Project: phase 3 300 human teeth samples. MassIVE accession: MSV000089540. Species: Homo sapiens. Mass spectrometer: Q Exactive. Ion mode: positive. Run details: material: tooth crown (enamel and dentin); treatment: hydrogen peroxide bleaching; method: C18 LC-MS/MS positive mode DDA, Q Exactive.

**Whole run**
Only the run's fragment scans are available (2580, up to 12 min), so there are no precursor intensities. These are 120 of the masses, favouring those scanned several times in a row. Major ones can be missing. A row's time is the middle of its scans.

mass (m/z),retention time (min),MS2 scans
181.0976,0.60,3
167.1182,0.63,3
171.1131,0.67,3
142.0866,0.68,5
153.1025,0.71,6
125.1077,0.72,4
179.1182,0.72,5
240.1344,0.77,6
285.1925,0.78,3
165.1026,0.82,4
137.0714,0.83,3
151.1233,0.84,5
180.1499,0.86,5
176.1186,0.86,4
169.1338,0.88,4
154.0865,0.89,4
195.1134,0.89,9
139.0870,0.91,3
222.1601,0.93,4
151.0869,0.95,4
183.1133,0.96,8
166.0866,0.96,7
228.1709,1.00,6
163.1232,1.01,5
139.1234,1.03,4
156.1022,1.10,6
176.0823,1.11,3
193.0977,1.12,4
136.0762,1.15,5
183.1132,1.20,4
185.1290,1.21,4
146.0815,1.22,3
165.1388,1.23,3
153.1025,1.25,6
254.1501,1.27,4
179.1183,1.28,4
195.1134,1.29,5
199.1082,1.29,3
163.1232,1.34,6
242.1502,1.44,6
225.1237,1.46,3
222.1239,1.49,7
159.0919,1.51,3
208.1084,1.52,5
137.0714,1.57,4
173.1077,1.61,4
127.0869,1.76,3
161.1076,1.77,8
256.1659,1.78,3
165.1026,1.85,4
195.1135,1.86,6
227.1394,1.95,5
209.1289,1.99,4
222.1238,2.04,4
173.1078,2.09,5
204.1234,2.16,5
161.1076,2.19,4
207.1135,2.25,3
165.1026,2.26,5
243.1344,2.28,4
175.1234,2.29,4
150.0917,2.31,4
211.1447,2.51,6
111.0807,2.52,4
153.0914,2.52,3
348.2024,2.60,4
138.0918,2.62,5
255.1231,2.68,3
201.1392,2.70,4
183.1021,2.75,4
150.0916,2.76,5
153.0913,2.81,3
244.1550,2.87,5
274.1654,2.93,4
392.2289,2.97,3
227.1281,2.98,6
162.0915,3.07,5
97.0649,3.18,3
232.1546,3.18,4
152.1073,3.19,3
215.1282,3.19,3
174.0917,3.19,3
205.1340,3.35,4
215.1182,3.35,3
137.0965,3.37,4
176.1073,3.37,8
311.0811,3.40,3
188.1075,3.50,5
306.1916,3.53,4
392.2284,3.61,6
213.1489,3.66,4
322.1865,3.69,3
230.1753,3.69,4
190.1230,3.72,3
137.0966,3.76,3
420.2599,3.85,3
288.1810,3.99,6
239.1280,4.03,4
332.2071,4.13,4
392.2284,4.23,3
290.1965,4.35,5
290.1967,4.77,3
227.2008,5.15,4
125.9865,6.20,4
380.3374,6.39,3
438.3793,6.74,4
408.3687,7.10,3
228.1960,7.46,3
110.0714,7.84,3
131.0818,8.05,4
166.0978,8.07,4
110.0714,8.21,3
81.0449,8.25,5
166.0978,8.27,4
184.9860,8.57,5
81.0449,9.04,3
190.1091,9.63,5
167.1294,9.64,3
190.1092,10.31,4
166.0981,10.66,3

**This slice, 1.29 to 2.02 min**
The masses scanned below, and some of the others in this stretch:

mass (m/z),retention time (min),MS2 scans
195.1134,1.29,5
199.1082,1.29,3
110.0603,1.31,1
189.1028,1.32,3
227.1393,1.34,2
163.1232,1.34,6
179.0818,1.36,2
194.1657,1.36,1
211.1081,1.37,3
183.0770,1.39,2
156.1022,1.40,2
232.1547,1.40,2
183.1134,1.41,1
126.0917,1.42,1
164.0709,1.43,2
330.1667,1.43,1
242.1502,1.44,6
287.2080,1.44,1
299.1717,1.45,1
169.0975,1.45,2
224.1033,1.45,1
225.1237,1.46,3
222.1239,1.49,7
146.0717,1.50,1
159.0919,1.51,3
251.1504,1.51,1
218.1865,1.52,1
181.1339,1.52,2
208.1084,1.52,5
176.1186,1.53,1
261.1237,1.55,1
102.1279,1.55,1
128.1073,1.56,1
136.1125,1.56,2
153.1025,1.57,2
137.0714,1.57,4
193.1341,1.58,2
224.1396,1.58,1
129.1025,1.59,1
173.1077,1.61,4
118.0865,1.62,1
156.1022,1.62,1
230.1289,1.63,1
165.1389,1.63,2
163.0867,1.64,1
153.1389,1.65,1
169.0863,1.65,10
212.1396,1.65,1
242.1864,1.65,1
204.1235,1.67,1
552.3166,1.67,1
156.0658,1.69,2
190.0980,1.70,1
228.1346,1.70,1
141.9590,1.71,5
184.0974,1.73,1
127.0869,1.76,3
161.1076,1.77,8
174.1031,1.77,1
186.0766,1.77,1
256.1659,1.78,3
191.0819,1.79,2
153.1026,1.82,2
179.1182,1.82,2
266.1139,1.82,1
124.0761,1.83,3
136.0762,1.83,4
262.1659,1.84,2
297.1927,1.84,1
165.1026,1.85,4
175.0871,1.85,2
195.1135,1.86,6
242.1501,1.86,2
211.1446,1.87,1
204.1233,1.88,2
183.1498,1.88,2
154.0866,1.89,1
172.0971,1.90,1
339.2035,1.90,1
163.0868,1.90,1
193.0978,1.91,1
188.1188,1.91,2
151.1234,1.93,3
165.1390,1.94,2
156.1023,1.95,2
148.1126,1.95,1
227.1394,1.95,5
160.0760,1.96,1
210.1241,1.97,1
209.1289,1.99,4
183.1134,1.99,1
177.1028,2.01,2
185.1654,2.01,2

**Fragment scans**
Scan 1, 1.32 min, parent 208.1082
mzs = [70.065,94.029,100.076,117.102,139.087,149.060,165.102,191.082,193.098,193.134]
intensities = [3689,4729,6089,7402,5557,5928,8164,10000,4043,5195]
Composition C10H14N3O2+; not identified further.
Assigned peaks:
- 70.065 C4H8N+
- 94.029 C5H4NO+
- 100.076 C5H10NO+
- 139.087 C7H11N2O+
- 149.060 C9H9O2+
- 165.102 C9H13N2O+
- 191.082 C10H11N2O2+

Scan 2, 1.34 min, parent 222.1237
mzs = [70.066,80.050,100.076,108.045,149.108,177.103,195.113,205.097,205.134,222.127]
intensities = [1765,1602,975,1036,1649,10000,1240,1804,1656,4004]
Composition C11H16N3O2+; not identified further.
Assigned peaks:
- 70.066 C4H8N+
- 80.050 C5H6N+
- 100.076 C5H10NO+
- 108.045 C6H6NO+
- 149.108 C9H13N2+
- 177.103 C10H13N2O+
- 195.113 C10H15N2O2+
- 205.097 C11H13N2O2+
- 222.127 C11H16N3O2+ precursor

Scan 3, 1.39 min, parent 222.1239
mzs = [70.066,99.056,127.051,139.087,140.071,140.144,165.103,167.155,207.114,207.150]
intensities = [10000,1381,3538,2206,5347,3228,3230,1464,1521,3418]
Tentative composition C11H16N3O2+.
Assigned peaks:
- 70.066 C4H8N+
- 99.056 C4H7N2O+
- 127.051 C5H7N2O2+
- 139.087 C7H11N2O+
- 140.071 C7H10NO2+
- 165.103 C9H13N2O+

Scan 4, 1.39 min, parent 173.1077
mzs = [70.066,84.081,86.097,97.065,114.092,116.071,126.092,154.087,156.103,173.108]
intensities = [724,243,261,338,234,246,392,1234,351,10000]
Tentative composition C11H13N2+. Another ion of the same compound would help confirm this.

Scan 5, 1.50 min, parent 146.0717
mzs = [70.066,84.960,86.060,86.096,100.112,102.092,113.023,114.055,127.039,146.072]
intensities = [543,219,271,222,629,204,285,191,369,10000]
By mass alone: 86.096 C5H12N+, 70.066 C4H8N+. Often a marker: 86.096 (leucine or isoleucine immonium), 70.066 (proline immonium); isomers are possible. Formula: undetermined. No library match.

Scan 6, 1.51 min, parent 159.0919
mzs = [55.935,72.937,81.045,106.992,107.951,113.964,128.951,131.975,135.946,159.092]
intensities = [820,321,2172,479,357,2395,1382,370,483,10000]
Likely formula C10H10N2 ([M+H]+, ion C10H11N2+).

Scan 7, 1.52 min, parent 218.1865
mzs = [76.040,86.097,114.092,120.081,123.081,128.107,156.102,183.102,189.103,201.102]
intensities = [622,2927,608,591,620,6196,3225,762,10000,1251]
Tentative composition C10H24N3O2+. Much of the strong signal is not assigned to this ion.

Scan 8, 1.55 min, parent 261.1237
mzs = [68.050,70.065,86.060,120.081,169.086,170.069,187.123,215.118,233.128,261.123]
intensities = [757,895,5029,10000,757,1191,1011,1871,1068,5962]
Likely cyclo(-L-Phe-D-6-Hyp), O=C1C(Cc2ccccc2)N=C(O)C2(O)CCCN12 or a close isomer (C14H16N2O3, [M+H]+). Likely class: Carboxylic acids and derivatives.
Assigned peaks:
- 68.050 C4H6N+
- 70.065 C4H8N+
- 86.060 C4H8NO+
- 120.081 C8H10N+
- 169.086 C9H13O3+
- 170.069 C7H10N2O3+•
- 187.123 C12H15N2+
- 215.118 C13H15N2O+
- 261.123 C14H17N2O3+ precursor

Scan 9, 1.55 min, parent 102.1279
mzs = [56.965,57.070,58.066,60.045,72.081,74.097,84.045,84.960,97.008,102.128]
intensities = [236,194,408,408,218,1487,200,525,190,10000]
Likely Triethylamine, CCN(CC)CC (C6H15N, [M+H]+). Likely class: Organonitrogen compounds.
Ranked candidates for C6H15N [M+H]+:
- 0.73 Triethylamine, CCN(CC)CC
- 0.27 none of these
Assigned peaks:
- 57.070 C4H9+
- 58.066 C3H8N+
- 72.081 C4H10N+
- 74.097 C4H12N+
- 102.128 C6H16N+ precursor

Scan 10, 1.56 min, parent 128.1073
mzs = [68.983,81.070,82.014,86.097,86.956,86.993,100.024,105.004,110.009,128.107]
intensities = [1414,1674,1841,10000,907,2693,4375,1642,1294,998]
Composition C7H14NO+; not identified further. Possibly formed in the source.

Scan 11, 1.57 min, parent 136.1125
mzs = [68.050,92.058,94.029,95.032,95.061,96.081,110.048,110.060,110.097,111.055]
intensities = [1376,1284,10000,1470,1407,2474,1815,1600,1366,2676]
Composition C9H14N+; not identified further. This scan alone may not settle the call. Much of the strong signal is not assigned to this ion.

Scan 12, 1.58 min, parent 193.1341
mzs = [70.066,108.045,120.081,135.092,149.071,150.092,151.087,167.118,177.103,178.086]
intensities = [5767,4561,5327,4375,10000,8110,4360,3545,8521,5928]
Likely formula C11H16N2O ([M+H]+, ion C11H17N2O+). This scan alone may not settle the call.
Assigned peaks:
- 70.066 C4H8N+
- 108.045 C6H6NO+
- 120.081 C8H10N+
- 135.092 C8H11N2+
- 149.071 C8H9N2O+
- 150.092 C9H12NO+
- 151.087 C8H11N2O+
- 167.118 C9H15N2O+
- 177.103 C10H13N2O+

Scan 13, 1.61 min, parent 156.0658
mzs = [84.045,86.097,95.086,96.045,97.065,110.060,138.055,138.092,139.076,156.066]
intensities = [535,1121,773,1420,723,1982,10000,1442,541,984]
Likely formula C7H9NO3 ([M+H]+, ion C7H10NO3+).
Ranked candidates for C7H9NO3 [M+H]+:
- 0.21 3-(5-oxo-1,2-dihydropyrrol-4-yl)propanoic acid, O=C(O)CCC1=CCNC1=O
- 0.05 3-(5-methyl-1,3-oxazol-4-yl)propanoic acid, Cc1ocnc1CCC(=O)O
- 0.74 none of these
Assigned peaks:
- 84.045 C4H6NO+
- 96.045 C5H6NO+
- 97.065 C6H9O+
- 110.060 C6H8NO+
- 138.055 C7H8NO2+
- 156.066 C7H10NO3+ precursor

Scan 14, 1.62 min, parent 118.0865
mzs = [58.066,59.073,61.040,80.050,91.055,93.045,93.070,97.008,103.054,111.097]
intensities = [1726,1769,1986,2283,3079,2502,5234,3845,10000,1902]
Tentative composition C5H12NO2+. This scan alone may not settle the call. Much of the strong signal is not assigned to this ion.

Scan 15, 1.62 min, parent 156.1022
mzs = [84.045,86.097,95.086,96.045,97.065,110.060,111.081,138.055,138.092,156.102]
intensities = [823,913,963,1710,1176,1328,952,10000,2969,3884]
Likely formula C8H13NO2 ([M+H]+, ion C8H14NO2+).

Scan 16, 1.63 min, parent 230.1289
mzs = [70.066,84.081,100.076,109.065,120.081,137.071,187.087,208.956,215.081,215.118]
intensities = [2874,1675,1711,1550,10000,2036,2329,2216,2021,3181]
Tentative composition C13H16N3O+.
Ranked candidates for C13H15N3O [M+H]+:
- 0.12 3-oxo-3-(4-phenylpiperazin-1-yl)propanenitrile, N#CCC(=O)N1CCN(c2ccccc2)CC1
- 0.88 none of these
Assigned peaks:
- 70.066 C4H8N+
- 84.081 C5H10N+
- 100.076 C5H10NO+
- 109.065 C7H9O+
- 120.081 C8H10N+
- 137.071 C7H9N2O+
- 187.087 C11H11N2O+

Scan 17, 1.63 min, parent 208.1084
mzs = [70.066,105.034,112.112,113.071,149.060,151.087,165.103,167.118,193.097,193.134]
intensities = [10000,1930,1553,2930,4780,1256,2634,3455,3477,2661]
Likely formula C10H13N3O2 ([M+H]+, ion C10H14N3O2+). This scan alone may not settle the call.
Assigned peaks:
- 70.066 C4H8N+
- 105.034 C7H5O+
- 112.112 C7H14N+
- 113.071 C5H9N2O+
- 149.060 C9H9O2+
- 151.087 C8H11N2O+
- 165.103 C9H13N2O+

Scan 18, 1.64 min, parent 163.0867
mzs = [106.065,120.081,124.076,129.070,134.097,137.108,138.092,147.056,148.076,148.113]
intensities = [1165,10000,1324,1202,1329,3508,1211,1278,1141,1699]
Composition C9H11N2O+; not identified further.
Assigned peaks:
- 106.065 C7H8N+
- 120.081 C8H10N+
- 124.076 C7H10NO+
- 147.056 C8H7N2O+

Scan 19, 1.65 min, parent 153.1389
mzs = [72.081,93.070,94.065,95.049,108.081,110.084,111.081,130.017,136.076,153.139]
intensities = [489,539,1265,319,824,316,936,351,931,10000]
Composition C9H17N2+; not identified further.
Assigned peaks:
- 72.081 C4H10N+
- 93.070 C7H9+
- 94.065 C6H8N+
- 108.081 C7H10N+
- 153.139 C9H17N2+ precursor

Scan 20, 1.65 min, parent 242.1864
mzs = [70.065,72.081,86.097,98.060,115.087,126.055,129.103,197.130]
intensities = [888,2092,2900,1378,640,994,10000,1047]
Composition C12H24N3O2+; not identified further. Likely class: Carboxylic acids and derivatives.
Assigned peaks:
- 70.065 C4H8N+
- 72.081 C4H10N+
- 86.097 C5H12N+
- 98.060 C5H8NO+
- 115.087 C5H11N2O+
- 126.055 C6H8NO2+
- 129.103 C6H13N2O+
- 197.130 C10H17N2O2+

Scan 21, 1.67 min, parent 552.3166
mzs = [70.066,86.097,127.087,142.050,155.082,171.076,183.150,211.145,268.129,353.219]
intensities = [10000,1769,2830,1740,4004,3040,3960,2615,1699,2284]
By mass alone: 155.082 C7H11N2O2+, 142.050 C6H8NO3+, 127.087 C6H11N2O+, 86.097 C5H12N+, 70.066 C4H8N+. Often a marker: 86.097 (leucine or isoleucine immonium), 70.066 (proline immonium); isomers are possible. Formula: undetermined. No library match.

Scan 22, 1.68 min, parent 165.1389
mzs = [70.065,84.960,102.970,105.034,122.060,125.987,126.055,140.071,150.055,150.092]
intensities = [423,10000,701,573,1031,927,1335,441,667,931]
Tentative composition C10H17N2+. This scan alone may not settle the call. Much of the strong signal is not assigned to this ion.

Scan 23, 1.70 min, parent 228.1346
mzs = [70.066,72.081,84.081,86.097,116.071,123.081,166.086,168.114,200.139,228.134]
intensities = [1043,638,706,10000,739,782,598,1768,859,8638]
Tentative composition C10H18N3O3+. Another ion of the same compound would help confirm this.
Assigned peaks:
- 70.066 C4H8N+
- 72.081 C4H10N+
- 84.081 C5H10N+
- 86.097 C5H12N+
- 116.071 C5H10NO2+
- 166.086 C9H12NO2+
- 168.114 C8H14N3O+
- 200.139 C9H18N3O2+
- 228.134 C10H18N3O3+ precursor

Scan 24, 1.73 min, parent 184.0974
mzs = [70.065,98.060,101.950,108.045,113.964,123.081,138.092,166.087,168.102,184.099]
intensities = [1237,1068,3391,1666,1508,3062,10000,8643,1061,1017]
Likely formula C9H13NO3 ([M+H]+, ion C9H14NO3+).
Assigned peaks:
- 70.065 C4H8N+
- 98.060 C5H8NO+
- 108.045 C6H6NO+
- 138.092 C8H12NO+
- 166.087 C9H12NO2+
- 184.099 C9H14NO3+ precursor

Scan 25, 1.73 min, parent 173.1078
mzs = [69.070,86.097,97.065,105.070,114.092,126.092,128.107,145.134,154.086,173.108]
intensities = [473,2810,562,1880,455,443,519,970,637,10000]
Tentative composition C11H13N2+.

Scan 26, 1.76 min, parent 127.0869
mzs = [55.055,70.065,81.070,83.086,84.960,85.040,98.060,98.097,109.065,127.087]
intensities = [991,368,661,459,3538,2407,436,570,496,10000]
Likely formula C6H10N2O ([M+H]+, ion C6H11N2O+).

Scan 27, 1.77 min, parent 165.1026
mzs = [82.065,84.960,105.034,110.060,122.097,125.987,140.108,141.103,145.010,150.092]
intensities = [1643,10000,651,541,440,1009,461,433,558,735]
Composition C9H13N2O+; not identified further. This scan alone may not settle the call. Much of the strong signal is not assigned to this ion.

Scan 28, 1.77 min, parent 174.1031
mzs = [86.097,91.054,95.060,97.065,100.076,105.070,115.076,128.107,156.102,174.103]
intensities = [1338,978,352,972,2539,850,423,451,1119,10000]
By mass alone: 105.070 C8H9+, 97.065 C6H9O+, 95.060 C5H7N2+, 91.054 C7H7+, 86.097 C5H12N+. Often a marker: 91.054 (benzyl or tropylium), 86.097 (leucine or isoleucine immonium); isomers are possible. Formula: undetermined. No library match.

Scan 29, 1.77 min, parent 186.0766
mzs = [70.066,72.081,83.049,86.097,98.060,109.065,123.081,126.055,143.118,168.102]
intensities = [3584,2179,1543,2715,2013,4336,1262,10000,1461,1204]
Composition C8H12NO4+; not identified further.
Assigned peaks:
- 70.066 C4H8N+
- 72.081 C4H10N+
- 83.049 C5H7O+
- 86.097 C5H12N+
- 98.060 C5H8NO+
- 109.065 C7H9O+
- 126.055 C6H8NO2+

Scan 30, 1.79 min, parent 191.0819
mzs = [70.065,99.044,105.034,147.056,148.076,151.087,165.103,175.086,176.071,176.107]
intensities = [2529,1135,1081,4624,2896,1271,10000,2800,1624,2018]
Composition C10H11N2O2+; not identified further. This scan alone may not settle the call.

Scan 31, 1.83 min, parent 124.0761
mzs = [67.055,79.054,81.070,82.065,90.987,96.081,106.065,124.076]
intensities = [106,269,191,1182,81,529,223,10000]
Composition C7H10NO+; not identified further.
Assigned peaks:
- 67.055 C5H7+
- 79.054 C6H7+
- 81.070 C6H9+
- 82.065 C5H8N+
- 96.081 C6H10N+
- 106.065 C7H8N+
- 124.076 C7H10NO+ precursor

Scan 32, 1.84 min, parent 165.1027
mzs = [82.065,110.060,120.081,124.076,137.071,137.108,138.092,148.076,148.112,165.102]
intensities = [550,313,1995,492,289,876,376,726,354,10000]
Composition C9H13N2O+; not identified further.
Assigned peaks:
- 82.065 C5H8N+
- 110.060 C6H8NO+
- 120.081 C8H10N+
- 124.076 C7H10NO+
- 137.071 C7H9N2O+
- 137.108 C8H13N2+
- 138.092 C8H12NO+
- 148.076 C9H10NO+
- 165.102 C9H13N2O+ precursor

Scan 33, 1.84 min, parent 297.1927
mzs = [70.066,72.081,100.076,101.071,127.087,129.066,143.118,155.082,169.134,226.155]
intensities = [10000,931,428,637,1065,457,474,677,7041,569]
Tentative composition C14H25N4O3+.
Assigned peaks:
- 70.066 C4H8N+
- 72.081 C4H10N+
- 100.076 C5H10NO+
- 101.071 C4H9N2O+
- 127.087 C6H11N2O+
- 129.066 C5H9N2O2+
- 143.118 C7H15N2O+
- 155.082 C7H11N2O2+
- 169.134 C9H17N2O+
- 226.155 C11H20N3O2+

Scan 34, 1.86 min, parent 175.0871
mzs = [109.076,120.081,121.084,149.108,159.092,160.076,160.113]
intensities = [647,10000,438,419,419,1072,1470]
Likely formula C10H10N2O ([M+H]+, ion C10H11N2O+). This scan alone may not settle the call.
Assigned peaks:
- 109.076 C6H9N2+
- 120.081 C8H10N+

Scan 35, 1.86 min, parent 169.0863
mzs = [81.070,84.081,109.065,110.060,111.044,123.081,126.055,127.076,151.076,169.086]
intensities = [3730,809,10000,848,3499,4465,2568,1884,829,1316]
Likely formula C9H12O3 ([M+H]+, ion C9H13O3+).
Ranked candidates for C9H12O3 [M+H]+:
- 0.22 3-methyl-2-(3-oxobutyl)-2H-furan-5-one, CC(=O)CCC1OC(=O)C=C1C
- 0.10 3,5-dimethyl-5-(2-oxopropyl)furan-2-one, CC(=O)CC1(C)C=C(C)C(=O)O1
- 0.05 CC(=O)CCC1=C(C)COC1=O (in silico)
- 0.63 none of these
Assigned peaks:
- 81.070 C6H9+
- 109.065 C7H9O+
- 111.044 C6H7O2+
- 127.076 C7H11O2+
- 151.076 C9H11O2+
- 169.086 C9H13O3+ precursor

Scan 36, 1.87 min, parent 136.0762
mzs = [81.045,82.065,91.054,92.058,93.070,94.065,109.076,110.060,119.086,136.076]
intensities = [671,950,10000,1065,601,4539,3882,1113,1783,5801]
Composition C8H10NO+; not identified further.
Assigned peaks:
- 82.065 C5H8N+
- 91.054 C7H7+
- 93.070 C7H9+
- 94.065 C6H8N+
- 110.060 C6H8NO+
- 136.076 C8H10NO+ precursor

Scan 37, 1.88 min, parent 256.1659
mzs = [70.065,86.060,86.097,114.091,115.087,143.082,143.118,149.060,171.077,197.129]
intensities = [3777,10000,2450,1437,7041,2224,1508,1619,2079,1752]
Tentative composition C12H22N3O3+. Likely class: Carboxylic acids and derivatives.
Assigned peaks:
- 70.065 C4H8N+
- 86.060 C4H8NO+
- 86.097 C5H12N+
- 114.091 C6H12NO+
- 115.087 C5H11N2O+
- 143.082 C6H11N2O2+
- 143.118 C7H15N2O+
- 149.060 C9H9O2+
- 171.077 C7H11N2O3+
- 197.129 C10H17N2O2+

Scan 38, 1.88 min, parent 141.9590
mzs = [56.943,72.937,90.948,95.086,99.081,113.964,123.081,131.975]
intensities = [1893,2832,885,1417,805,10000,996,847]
Likely iron adduct ion: FeC3H4NO2+.

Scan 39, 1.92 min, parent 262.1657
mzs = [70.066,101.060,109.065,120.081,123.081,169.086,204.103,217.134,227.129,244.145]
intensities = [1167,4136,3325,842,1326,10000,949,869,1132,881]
Likely formula C12H20O5 ([M+NH4]+, ion C12H24NO5+).
Assigned peaks:
- 101.060 C5H9O2+
- 109.065 C7H9O+
- 169.086 C9H13O3+
- 227.129 C12H19O4+

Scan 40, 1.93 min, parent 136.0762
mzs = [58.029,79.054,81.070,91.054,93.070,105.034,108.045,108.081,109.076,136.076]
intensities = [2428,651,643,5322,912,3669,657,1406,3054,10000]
Composition C8H10NO+; not identified further.
Assigned peaks:
- 58.029 C2H4NO+
- 79.054 C6H7+
- 81.070 C6H9+
- 91.054 C7H7+
- 93.070 C7H9+
- 105.034 C7H5O+
- 108.045 C6H6NO+
- 108.081 C7H10N+
- 136.076 C8H10NO+ precursor

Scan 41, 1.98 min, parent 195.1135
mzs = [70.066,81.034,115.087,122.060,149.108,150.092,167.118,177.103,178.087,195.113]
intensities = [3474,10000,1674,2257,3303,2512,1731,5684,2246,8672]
Composition C10H15N2O2+; not identified further.
Assigned peaks:
- 70.066 C4H8N+
- 81.034 C5H5O+
- 115.087 C5H11N2O+
- 122.060 C7H8NO+
- 149.108 C9H13N2+
- 150.092 C9H12NO+
- 167.118 C9H15N2O+
- 177.103 C10H13N2O+
- 178.087 C10H12NO2+
- 195.113 C10H15N2O2+ precursor

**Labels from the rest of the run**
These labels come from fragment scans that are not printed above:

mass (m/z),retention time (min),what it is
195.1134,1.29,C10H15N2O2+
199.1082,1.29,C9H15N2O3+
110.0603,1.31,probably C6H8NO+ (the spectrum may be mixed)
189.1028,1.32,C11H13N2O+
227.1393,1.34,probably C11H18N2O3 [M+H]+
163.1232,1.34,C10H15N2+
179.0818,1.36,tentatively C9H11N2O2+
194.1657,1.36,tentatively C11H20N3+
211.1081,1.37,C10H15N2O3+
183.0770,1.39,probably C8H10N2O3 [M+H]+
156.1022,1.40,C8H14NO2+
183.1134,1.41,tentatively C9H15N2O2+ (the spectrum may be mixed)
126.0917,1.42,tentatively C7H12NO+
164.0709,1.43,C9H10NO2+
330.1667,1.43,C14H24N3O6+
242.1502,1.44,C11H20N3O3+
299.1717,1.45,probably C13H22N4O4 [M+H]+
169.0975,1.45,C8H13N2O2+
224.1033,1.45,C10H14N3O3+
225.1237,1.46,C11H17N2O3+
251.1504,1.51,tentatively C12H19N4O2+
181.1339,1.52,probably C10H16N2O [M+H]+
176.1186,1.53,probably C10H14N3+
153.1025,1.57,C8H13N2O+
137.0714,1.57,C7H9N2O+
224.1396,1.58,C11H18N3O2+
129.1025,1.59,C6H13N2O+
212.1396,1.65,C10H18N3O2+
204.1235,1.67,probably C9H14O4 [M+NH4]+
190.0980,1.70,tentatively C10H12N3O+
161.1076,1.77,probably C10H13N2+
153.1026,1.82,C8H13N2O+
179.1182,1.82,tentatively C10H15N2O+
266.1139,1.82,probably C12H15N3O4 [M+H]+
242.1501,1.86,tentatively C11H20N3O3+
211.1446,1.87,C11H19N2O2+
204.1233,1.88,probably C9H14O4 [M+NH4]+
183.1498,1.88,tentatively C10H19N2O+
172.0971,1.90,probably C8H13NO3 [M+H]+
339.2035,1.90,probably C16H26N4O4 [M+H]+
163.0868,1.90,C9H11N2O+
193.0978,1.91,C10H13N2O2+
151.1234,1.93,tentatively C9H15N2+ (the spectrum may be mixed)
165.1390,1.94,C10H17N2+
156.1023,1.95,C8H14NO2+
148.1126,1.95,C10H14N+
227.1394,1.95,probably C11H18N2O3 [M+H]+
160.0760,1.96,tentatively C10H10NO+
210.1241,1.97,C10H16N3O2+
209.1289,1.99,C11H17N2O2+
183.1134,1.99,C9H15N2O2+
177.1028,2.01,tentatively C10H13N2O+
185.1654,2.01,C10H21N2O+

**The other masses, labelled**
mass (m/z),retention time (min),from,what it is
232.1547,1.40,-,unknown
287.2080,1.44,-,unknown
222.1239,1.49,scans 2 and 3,C11H16N3O2+
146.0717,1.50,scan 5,unknown
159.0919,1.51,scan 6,probably C10H10N2 [M+H]+
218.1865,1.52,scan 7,tentatively C10H24N3O2+ (the spectrum may be mixed)
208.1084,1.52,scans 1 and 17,probably C10H13N3O2 [M+H]+
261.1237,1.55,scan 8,"likely cyclo(-L-Phe-D-6-Hyp) or an isomer, C14H16N2O3 [M+H]+"
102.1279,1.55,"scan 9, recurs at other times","likely Triethylamine, C6H15N [M+H]+, usually a lab contaminant (perhaps background, or a peak's tail)"
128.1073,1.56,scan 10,probably C7H14NO+
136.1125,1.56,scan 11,probably C9H14N+ (the spectrum may be mixed)
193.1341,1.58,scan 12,probably C11H16N2O [M+H]+
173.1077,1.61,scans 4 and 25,tentatively C11H13N2+
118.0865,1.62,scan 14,tentatively C5H12NO2+ (the spectrum may be mixed)
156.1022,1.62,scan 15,probably C8H13NO2 [M+H]+
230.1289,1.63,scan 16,tentatively C13H16N3O+
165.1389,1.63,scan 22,tentatively C10H17N2+ (the spectrum may be mixed)
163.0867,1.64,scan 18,C9H11N2O+
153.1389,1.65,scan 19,C9H17N2+
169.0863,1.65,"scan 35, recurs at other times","probably C9H12O3 [M+H]+ (perhaps background, or a peak's tail)"
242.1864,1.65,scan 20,C12H24N3O2+
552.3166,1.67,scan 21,unknown
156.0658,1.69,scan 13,probably C7H9NO3 [M+H]+
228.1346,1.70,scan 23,tentatively C10H18N3O3+
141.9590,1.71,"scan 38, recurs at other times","probably an iron adduct ion (perhaps background, or a peak's tail)"
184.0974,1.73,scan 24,probably C9H13NO3 [M+H]+
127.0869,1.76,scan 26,probably C6H10N2O [M+H]+
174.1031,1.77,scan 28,unknown
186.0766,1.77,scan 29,C8H12NO4+
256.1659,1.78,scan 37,tentatively C12H22N3O3+
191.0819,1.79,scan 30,probably C10H11N2O2+
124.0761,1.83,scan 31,C7H10NO+
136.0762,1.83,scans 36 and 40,C8H10NO+
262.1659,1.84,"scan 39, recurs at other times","probably C12H20O5 [M+NH4]+ (perhaps background, or a peak's tail)"
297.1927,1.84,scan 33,tentatively C14H25N4O3+
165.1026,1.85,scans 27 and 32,probably C9H13N2O+ (the spectrum may be mixed)
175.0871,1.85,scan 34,probably C10H10N2O [M+H]+
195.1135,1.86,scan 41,C10H15N2O2+
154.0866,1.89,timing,probably [M+H-H2O]+ of the molecule that gives 172.0971 (C8H13NO3)
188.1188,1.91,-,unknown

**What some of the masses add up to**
- At 1.90 min, 2 masses probably come from one molecule, C8H13NO3: 172.0971 [M+H]+ and 154.0866 [M+H-H2O]+.